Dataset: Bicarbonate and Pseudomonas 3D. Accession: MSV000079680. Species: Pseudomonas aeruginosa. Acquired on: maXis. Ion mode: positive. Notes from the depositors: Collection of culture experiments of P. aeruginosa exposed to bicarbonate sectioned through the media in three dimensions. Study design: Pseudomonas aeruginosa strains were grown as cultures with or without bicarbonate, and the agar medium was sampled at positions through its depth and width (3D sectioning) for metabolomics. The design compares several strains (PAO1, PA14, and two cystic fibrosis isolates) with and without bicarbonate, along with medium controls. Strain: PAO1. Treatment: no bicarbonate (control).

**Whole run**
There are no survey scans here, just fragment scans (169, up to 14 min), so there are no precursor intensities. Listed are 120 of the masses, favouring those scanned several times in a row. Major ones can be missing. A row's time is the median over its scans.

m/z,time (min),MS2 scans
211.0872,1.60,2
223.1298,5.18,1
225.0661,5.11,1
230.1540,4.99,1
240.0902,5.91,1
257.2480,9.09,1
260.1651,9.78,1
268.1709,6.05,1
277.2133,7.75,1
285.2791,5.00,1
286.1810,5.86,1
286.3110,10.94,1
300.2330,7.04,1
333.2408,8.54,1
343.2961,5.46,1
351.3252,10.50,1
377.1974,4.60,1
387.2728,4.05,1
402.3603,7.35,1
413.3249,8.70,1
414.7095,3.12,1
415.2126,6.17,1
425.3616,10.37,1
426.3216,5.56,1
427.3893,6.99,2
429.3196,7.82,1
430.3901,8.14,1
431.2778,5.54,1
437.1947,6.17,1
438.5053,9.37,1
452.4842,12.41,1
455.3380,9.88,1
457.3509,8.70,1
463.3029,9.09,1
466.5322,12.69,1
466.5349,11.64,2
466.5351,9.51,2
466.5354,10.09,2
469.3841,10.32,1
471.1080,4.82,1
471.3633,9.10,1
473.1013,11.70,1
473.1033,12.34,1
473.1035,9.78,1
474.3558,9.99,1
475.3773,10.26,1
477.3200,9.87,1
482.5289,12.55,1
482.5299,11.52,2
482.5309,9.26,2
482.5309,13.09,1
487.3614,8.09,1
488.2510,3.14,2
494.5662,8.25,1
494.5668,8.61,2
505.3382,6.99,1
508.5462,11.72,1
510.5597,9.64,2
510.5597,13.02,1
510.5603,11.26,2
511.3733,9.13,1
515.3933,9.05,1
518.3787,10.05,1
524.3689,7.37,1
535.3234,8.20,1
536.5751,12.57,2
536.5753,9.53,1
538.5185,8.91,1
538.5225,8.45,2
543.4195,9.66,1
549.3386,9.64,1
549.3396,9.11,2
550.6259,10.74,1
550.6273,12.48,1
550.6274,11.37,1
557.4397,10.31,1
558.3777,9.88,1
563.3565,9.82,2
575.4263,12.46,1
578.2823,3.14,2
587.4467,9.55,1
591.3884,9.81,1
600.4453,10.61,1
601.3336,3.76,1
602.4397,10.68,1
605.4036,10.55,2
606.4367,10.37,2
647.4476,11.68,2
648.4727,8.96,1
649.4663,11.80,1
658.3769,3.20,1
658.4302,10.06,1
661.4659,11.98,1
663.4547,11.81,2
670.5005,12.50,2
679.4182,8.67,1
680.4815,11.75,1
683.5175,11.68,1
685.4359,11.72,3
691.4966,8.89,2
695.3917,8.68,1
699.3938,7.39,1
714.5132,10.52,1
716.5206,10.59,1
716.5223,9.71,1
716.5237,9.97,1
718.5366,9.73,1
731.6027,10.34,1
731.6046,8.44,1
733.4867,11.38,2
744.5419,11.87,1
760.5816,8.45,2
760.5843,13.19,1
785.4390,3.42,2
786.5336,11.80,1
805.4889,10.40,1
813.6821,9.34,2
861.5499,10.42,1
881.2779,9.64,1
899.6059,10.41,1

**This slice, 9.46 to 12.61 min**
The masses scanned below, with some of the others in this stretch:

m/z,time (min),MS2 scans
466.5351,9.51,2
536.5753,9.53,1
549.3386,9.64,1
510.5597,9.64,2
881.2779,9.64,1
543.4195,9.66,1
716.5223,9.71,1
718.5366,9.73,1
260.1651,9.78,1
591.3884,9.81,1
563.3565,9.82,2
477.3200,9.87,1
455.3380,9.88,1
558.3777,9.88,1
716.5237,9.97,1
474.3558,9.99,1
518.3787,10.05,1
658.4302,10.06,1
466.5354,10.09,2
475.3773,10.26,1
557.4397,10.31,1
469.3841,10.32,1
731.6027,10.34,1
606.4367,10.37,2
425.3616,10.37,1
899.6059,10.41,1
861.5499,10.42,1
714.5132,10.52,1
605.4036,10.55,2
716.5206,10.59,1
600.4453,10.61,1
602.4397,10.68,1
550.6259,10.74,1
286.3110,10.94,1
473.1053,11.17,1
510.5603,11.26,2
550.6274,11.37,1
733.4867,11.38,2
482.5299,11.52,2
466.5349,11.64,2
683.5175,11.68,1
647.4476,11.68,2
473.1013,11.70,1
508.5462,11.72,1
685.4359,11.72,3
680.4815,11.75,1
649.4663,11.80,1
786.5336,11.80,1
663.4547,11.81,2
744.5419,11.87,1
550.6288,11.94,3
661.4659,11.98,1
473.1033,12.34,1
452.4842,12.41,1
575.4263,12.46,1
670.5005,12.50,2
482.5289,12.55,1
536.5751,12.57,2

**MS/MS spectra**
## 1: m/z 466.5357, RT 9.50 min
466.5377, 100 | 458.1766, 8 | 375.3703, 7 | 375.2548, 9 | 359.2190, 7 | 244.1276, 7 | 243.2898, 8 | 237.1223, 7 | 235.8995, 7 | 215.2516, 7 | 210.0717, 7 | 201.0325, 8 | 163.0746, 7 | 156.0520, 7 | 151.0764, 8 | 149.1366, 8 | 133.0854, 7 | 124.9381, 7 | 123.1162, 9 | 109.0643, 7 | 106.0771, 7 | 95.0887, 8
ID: Tentative composition C32H68N+.

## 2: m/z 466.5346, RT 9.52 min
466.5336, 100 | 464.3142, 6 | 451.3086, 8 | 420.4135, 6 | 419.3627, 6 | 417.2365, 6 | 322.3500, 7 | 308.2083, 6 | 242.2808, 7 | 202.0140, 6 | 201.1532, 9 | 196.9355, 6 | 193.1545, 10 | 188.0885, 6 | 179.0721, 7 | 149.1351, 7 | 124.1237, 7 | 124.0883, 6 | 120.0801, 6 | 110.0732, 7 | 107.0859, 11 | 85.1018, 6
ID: Tentative composition C32H68N+.

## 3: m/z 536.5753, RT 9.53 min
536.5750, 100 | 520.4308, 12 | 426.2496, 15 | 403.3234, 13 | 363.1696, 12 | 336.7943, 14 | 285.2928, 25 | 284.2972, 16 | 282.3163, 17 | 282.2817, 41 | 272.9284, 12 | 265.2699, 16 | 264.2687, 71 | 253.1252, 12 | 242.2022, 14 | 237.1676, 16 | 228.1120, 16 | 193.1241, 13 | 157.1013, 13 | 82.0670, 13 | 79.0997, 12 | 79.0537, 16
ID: Tentative composition C36H74NO+. This scan alone may not settle the call. Some main peaks are unassigned, so the spectrum may be mixed.

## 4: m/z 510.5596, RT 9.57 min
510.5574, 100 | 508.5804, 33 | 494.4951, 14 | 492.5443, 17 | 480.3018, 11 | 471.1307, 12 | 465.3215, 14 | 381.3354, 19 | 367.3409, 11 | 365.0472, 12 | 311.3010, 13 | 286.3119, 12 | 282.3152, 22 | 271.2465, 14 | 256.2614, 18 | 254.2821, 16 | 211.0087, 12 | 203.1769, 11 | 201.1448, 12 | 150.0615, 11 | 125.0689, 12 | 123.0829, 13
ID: Tentative composition C34H72NO+. This scan alone may not settle the call. Some main peaks are unassigned, so the spectrum may be mixed.

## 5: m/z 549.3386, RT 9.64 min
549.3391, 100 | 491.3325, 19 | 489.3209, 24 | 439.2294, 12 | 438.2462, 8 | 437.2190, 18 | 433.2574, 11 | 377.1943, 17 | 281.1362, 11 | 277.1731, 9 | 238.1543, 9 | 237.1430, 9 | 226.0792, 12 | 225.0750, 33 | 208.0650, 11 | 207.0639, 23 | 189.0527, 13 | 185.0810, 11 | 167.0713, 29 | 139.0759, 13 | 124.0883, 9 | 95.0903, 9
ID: Tentative composition C29H50NaO8+. This scan alone may not settle the call. (p = 0.64).
Assigned peaks: 139.0759 C8H11O2+ | 167.0713 C9H11O3+ | 185.0810 C9H13O4+ | 189.0527 C9H10NaO3+ | 225.0750 C11H13O5+ | 377.1943 C19H30NaO6+ | 433.2574 C23H38NaO6+ | 549.3391 precursor

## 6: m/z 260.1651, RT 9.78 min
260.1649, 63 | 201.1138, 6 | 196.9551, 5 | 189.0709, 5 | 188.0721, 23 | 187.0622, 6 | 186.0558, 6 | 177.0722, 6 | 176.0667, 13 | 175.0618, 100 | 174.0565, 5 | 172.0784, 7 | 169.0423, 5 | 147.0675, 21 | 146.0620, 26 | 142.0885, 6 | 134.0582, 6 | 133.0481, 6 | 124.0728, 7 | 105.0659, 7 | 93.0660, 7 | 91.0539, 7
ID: C16H22NO2+; most likely C16H21NO2 as [M+H]+. No structure assigned. (p = 0.84).
Ranked candidates for C16H21NO2 [M+H]+: 2-heptyl-3-hydroxy-4(1H)-Quinolone, CCCCCCCc1nc2ccccc2c(O)c1O: 0.31 | something else: 0.69
Assigned peaks: 91.0539 C7H7+ | 147.0675 C9H9NO+• | 175.0618 C10H9NO2+• | 260.1649 precursor

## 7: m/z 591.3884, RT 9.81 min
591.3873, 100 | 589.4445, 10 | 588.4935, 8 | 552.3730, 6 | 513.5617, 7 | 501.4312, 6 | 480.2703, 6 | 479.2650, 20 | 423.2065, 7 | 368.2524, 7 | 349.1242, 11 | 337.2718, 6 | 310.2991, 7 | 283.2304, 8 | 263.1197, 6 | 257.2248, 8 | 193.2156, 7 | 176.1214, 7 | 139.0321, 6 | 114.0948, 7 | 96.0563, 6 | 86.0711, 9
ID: Tentative composition C34H55O8+.

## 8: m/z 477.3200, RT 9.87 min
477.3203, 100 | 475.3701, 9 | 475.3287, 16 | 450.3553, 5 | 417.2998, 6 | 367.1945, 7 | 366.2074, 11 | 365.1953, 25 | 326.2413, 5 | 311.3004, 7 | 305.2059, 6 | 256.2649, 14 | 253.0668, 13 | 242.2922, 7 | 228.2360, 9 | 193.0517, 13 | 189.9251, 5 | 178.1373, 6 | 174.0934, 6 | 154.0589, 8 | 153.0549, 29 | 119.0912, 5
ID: Tentative composition C26H46NaO6+. This scan alone may not settle the call.

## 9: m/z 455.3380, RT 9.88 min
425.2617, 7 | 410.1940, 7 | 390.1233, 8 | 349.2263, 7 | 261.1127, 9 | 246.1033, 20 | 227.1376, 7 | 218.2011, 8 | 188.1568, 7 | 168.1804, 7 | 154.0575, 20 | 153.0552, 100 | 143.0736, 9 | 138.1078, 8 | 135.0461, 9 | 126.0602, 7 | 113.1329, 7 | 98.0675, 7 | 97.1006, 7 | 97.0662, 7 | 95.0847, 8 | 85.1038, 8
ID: Tentative composition C26H47O6+. (p = 0.63).
Assigned peaks: 95.0847 C7H11+ | 97.1006 C7H13+ | 113.1329 C8H17+ | 153.0552 C8H9O3+

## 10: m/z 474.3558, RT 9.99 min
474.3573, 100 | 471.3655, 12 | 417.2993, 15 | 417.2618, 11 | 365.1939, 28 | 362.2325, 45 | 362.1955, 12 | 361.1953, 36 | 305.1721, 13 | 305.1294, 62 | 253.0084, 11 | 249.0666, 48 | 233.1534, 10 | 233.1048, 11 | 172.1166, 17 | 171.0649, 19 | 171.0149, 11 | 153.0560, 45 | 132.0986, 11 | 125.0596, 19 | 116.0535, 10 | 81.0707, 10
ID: Tentative composition C29H48NO4+. This scan alone may not settle the call.

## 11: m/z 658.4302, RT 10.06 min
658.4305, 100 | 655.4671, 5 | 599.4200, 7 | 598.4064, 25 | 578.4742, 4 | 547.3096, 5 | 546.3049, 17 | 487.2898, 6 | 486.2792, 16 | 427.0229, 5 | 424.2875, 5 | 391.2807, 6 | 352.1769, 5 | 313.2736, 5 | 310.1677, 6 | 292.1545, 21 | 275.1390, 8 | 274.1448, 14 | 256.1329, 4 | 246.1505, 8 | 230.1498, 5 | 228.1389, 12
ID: Neutral losses: C2H4O2 to 598.4064, SO3 to 578.4742.

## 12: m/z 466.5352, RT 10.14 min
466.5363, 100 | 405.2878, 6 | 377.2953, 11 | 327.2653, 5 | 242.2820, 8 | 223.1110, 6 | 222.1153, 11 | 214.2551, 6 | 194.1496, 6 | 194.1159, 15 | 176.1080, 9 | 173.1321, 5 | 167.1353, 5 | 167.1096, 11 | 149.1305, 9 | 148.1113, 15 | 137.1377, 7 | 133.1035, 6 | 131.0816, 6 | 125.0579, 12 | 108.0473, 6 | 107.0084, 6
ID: Tentative composition C32H68N+.

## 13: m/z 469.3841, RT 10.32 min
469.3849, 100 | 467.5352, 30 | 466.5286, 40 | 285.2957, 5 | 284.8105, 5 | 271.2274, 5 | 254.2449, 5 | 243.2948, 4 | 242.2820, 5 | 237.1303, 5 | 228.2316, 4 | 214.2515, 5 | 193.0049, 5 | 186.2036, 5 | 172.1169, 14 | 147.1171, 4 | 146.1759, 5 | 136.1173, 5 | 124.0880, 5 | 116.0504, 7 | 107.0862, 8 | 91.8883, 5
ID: By mass alone: 147.1171 C11H15+, 116.0504 C8H6N+, 107.0862 C8H11+.

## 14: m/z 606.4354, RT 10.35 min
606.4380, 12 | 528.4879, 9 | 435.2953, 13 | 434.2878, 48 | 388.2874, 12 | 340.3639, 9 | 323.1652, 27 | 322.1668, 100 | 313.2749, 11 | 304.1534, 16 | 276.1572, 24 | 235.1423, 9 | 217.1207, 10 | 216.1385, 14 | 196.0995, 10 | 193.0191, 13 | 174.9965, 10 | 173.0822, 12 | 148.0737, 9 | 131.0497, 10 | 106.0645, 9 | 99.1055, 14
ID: By mass alone: 106.0645 C7H8N+.

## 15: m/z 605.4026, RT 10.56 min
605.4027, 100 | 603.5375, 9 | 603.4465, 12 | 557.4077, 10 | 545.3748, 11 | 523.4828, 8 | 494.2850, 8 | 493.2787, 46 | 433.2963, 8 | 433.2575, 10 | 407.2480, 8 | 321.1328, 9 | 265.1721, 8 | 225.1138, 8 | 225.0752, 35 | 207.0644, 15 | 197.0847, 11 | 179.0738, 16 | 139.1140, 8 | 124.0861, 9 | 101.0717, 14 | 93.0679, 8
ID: Tentative composition C33H58NaO8+. Another ion of the same compound would help confirm this.

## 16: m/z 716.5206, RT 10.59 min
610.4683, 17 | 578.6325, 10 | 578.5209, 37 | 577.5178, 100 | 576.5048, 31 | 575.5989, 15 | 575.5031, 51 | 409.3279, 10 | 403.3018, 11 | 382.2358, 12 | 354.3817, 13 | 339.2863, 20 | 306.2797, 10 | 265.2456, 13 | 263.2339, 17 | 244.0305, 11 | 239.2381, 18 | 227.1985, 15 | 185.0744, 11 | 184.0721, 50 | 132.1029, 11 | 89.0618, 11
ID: Tentative composition C39H75NO8P+. (p = 0.84).
Assigned peaks: 132.1029 C6H14NO2+ | 184.0721 C5H15NO4P+ | 227.1985 C14H27O2+ | 239.2381 C16H31O+ | 306.2797 C20H36NO+ | 339.2863 C21H39O3+ | 409.3279 C25H45O4+ | 575.5031 C37H67O4+ | 577.5178 C37H69O4+

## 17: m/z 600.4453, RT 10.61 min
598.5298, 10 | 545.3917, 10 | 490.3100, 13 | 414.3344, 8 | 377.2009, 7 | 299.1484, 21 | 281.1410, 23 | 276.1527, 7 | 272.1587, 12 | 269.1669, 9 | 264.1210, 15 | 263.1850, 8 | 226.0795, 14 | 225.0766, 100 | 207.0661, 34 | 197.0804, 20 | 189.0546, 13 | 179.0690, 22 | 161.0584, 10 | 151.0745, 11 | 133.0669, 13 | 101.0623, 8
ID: Tentative composition C33H62NO8+. This scan alone may not settle the call. (p = 0.79).
Assigned peaks: 151.0745 C9H11O2+ | 161.0584 C10H9O2+ | 179.0690 C10H11O3+ | 189.0546 C11H9O3+ | 197.0804 C10H13O4+ | 207.0661 C11H11O4+ | 225.0766 C11H13O5+ | 263.1850 C13H27O5+ | 264.1210 C14H18NO4+ | 281.1410 C18H19NO2+• | 299.1484 C15H23O6+

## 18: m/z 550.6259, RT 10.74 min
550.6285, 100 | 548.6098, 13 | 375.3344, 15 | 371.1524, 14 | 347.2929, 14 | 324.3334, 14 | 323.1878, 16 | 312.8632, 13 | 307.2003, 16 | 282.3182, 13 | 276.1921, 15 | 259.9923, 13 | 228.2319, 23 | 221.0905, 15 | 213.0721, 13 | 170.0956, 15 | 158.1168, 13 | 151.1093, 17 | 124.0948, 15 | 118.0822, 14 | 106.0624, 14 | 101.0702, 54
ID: Tentative composition C38H80N+. This scan alone may not settle the call. Some main peaks are unassigned, so the spectrum may be mixed.

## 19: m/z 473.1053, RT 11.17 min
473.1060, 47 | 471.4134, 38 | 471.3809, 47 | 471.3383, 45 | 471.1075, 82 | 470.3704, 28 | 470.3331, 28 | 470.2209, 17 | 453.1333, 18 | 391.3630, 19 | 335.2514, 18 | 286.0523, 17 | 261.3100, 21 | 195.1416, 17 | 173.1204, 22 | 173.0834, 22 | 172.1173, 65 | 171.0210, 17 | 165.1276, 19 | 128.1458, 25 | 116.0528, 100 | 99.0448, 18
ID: By mass alone: 99.0448 C5H7O2+.

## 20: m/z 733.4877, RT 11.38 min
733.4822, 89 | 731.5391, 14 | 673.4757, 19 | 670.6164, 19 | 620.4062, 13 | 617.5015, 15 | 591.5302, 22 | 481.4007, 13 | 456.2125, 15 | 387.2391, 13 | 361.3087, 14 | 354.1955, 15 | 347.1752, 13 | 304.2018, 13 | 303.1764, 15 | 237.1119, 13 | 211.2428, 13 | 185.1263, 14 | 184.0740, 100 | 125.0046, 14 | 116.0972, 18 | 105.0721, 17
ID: No confident match or formula.

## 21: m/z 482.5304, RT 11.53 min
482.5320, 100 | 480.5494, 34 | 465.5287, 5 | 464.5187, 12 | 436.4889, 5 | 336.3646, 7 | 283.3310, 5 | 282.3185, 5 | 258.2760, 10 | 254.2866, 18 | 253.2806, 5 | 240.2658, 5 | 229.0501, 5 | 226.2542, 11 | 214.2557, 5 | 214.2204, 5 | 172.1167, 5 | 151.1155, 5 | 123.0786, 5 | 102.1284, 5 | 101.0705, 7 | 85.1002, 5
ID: Tentative composition C32H68NO+. This scan alone may not settle the call.

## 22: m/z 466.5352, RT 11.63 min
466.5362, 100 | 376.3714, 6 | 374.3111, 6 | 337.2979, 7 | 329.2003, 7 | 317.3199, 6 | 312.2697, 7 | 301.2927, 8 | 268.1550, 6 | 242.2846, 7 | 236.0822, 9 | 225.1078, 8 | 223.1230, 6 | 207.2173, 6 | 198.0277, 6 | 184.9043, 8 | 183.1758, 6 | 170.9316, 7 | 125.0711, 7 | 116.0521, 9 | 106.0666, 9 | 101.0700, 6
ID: Tentative composition C32H68N+.

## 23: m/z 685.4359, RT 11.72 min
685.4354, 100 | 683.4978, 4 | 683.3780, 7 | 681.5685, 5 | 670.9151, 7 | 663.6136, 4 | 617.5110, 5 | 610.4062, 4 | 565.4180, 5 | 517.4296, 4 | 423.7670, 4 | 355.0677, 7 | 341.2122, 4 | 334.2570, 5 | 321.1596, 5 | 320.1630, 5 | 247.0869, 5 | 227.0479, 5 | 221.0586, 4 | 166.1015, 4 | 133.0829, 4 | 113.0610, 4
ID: Tentative composition C42H63NaO4P+. Another ion of the same compound would help confirm this.

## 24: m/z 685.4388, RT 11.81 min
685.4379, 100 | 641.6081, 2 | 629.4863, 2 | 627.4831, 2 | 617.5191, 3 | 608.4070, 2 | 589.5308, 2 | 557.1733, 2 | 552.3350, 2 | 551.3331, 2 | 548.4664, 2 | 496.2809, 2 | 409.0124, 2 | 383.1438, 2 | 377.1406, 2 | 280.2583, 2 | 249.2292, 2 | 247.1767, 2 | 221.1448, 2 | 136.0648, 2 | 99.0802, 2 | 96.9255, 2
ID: Ion formula C42H63NaO4P+; adduct and structure open. Another ion of the same compound would help confirm this.

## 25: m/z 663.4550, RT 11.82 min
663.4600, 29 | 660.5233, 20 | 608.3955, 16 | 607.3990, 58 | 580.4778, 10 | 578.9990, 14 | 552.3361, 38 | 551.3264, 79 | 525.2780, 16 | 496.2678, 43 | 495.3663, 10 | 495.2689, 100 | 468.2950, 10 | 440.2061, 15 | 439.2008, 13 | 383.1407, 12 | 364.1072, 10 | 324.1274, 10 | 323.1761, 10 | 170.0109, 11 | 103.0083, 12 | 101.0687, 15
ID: C42H64O4P+; most likely C42H63O4P as [M+H]+. No structure assigned. This scan alone may not settle the call. (p = 0.77).
Ranked candidates for C42H63O4P [M+H]+: Tris(2,4-di-tert-butylphenyl)phosphate, CC(C)(C)c1ccc(OP(=O)(Oc2ccc(C(C)(C)C)cc2C(C)(C)C)Oc2ccc(C(C)(C)C)cc2C(C)(C)C)c(C(C)(C)C)c1: 0.38 | tris(2,6-ditert-butylphenyl) phosphate, CC(C)(C)c1cccc(C(C)(C)C)c1OP(=O)(Oc1c(C(C)(C)C)cccc1C(C)(C)C)Oc1c(C(C)(C)C)cccc1C(C)(C)C: 0.08 | something else: 0.54
Assigned peaks: 323.1761 C18H28O3P+ | 383.1407 C22H24O4P+ | 439.2008 C26H32O4P+ | 495.2689 C30H40O4P+ | 551.3264 C34H48O4P+ | 552.3361 C34H49O4P+• | 608.3955 C38H57O4P+• | 663.4600 precursor

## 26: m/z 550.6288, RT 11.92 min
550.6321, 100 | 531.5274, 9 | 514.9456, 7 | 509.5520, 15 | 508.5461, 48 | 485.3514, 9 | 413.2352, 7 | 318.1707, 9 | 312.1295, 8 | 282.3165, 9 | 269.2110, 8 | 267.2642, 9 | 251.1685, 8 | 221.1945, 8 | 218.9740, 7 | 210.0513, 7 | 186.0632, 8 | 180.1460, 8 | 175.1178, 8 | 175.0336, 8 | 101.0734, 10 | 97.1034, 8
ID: Tentative composition C38H80N+.

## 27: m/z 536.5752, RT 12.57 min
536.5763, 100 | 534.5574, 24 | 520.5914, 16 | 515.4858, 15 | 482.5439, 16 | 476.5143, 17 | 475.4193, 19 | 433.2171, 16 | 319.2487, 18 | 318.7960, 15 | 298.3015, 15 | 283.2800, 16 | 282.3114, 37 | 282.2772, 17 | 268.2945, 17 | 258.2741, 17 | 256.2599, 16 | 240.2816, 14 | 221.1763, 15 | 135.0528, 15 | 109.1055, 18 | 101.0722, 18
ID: Tentative composition C36H74NO+. This scan alone may not settle the call. Some main peaks are unassigned, so the spectrum may be mixed.

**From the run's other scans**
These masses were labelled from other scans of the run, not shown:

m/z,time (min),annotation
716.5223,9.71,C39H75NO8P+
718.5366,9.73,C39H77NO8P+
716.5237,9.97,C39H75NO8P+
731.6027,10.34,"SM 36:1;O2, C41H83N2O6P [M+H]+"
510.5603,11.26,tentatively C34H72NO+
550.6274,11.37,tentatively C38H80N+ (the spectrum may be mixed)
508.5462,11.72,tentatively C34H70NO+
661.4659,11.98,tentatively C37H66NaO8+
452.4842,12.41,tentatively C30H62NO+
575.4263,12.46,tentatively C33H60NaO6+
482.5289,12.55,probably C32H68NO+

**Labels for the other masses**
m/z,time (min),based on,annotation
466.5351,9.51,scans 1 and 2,tentatively C32H68N+
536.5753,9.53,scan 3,tentatively C36H74NO+ (the spectrum may be mixed)
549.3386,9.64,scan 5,tentatively C29H50NaO8+
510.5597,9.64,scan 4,tentatively C34H72NO+ (the spectrum may be mixed)
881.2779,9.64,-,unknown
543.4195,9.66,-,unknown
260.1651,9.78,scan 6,probably C16H21NO2 [M+H]+
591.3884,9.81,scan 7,tentatively C34H55O8+
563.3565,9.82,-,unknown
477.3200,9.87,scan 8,tentatively C26H46NaO6+
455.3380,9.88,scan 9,tentatively C26H47O6+
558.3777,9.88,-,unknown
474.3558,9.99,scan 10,tentatively C29H48NO4+
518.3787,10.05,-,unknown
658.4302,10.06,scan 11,unknown
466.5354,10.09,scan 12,tentatively C32H68N+
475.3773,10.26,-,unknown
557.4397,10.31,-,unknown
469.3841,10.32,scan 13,unknown
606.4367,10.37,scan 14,unknown
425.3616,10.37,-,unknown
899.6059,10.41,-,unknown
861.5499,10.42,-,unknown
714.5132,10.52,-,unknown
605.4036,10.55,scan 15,tentatively C33H58NaO8+
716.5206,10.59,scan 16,tentatively C39H75NO8P+
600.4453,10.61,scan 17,tentatively C33H62NO8+
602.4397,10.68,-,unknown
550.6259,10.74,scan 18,tentatively C38H80N+ (the spectrum may be mixed)
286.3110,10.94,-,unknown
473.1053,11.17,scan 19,unknown
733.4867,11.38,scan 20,unknown
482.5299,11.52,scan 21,tentatively C32H68NO+
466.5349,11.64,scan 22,tentatively C32H68N+
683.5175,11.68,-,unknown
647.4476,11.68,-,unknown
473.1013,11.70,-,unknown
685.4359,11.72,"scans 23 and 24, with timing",probably [M+Na]+ of the molecule that gives 663.4547 (C42H63O4P)
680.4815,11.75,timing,probably [M+NH4]+ of the molecule that gives 663.4547 (C42H63O4P)
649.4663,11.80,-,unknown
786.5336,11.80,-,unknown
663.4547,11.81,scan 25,probably C42H63O4P [M+H]+
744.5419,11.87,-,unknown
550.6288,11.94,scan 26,tentatively C38H80N+
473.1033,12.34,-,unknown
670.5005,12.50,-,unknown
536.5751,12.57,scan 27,tentatively C36H74NO+ (the spectrum may be mixed)

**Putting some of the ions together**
- At 11.81 min, 3 masses probably come from one molecule, C42H63O4P: 663.4547 [M+H]+, 685.4359 [M+Na]+ and 680.4815 [M+NH4]+.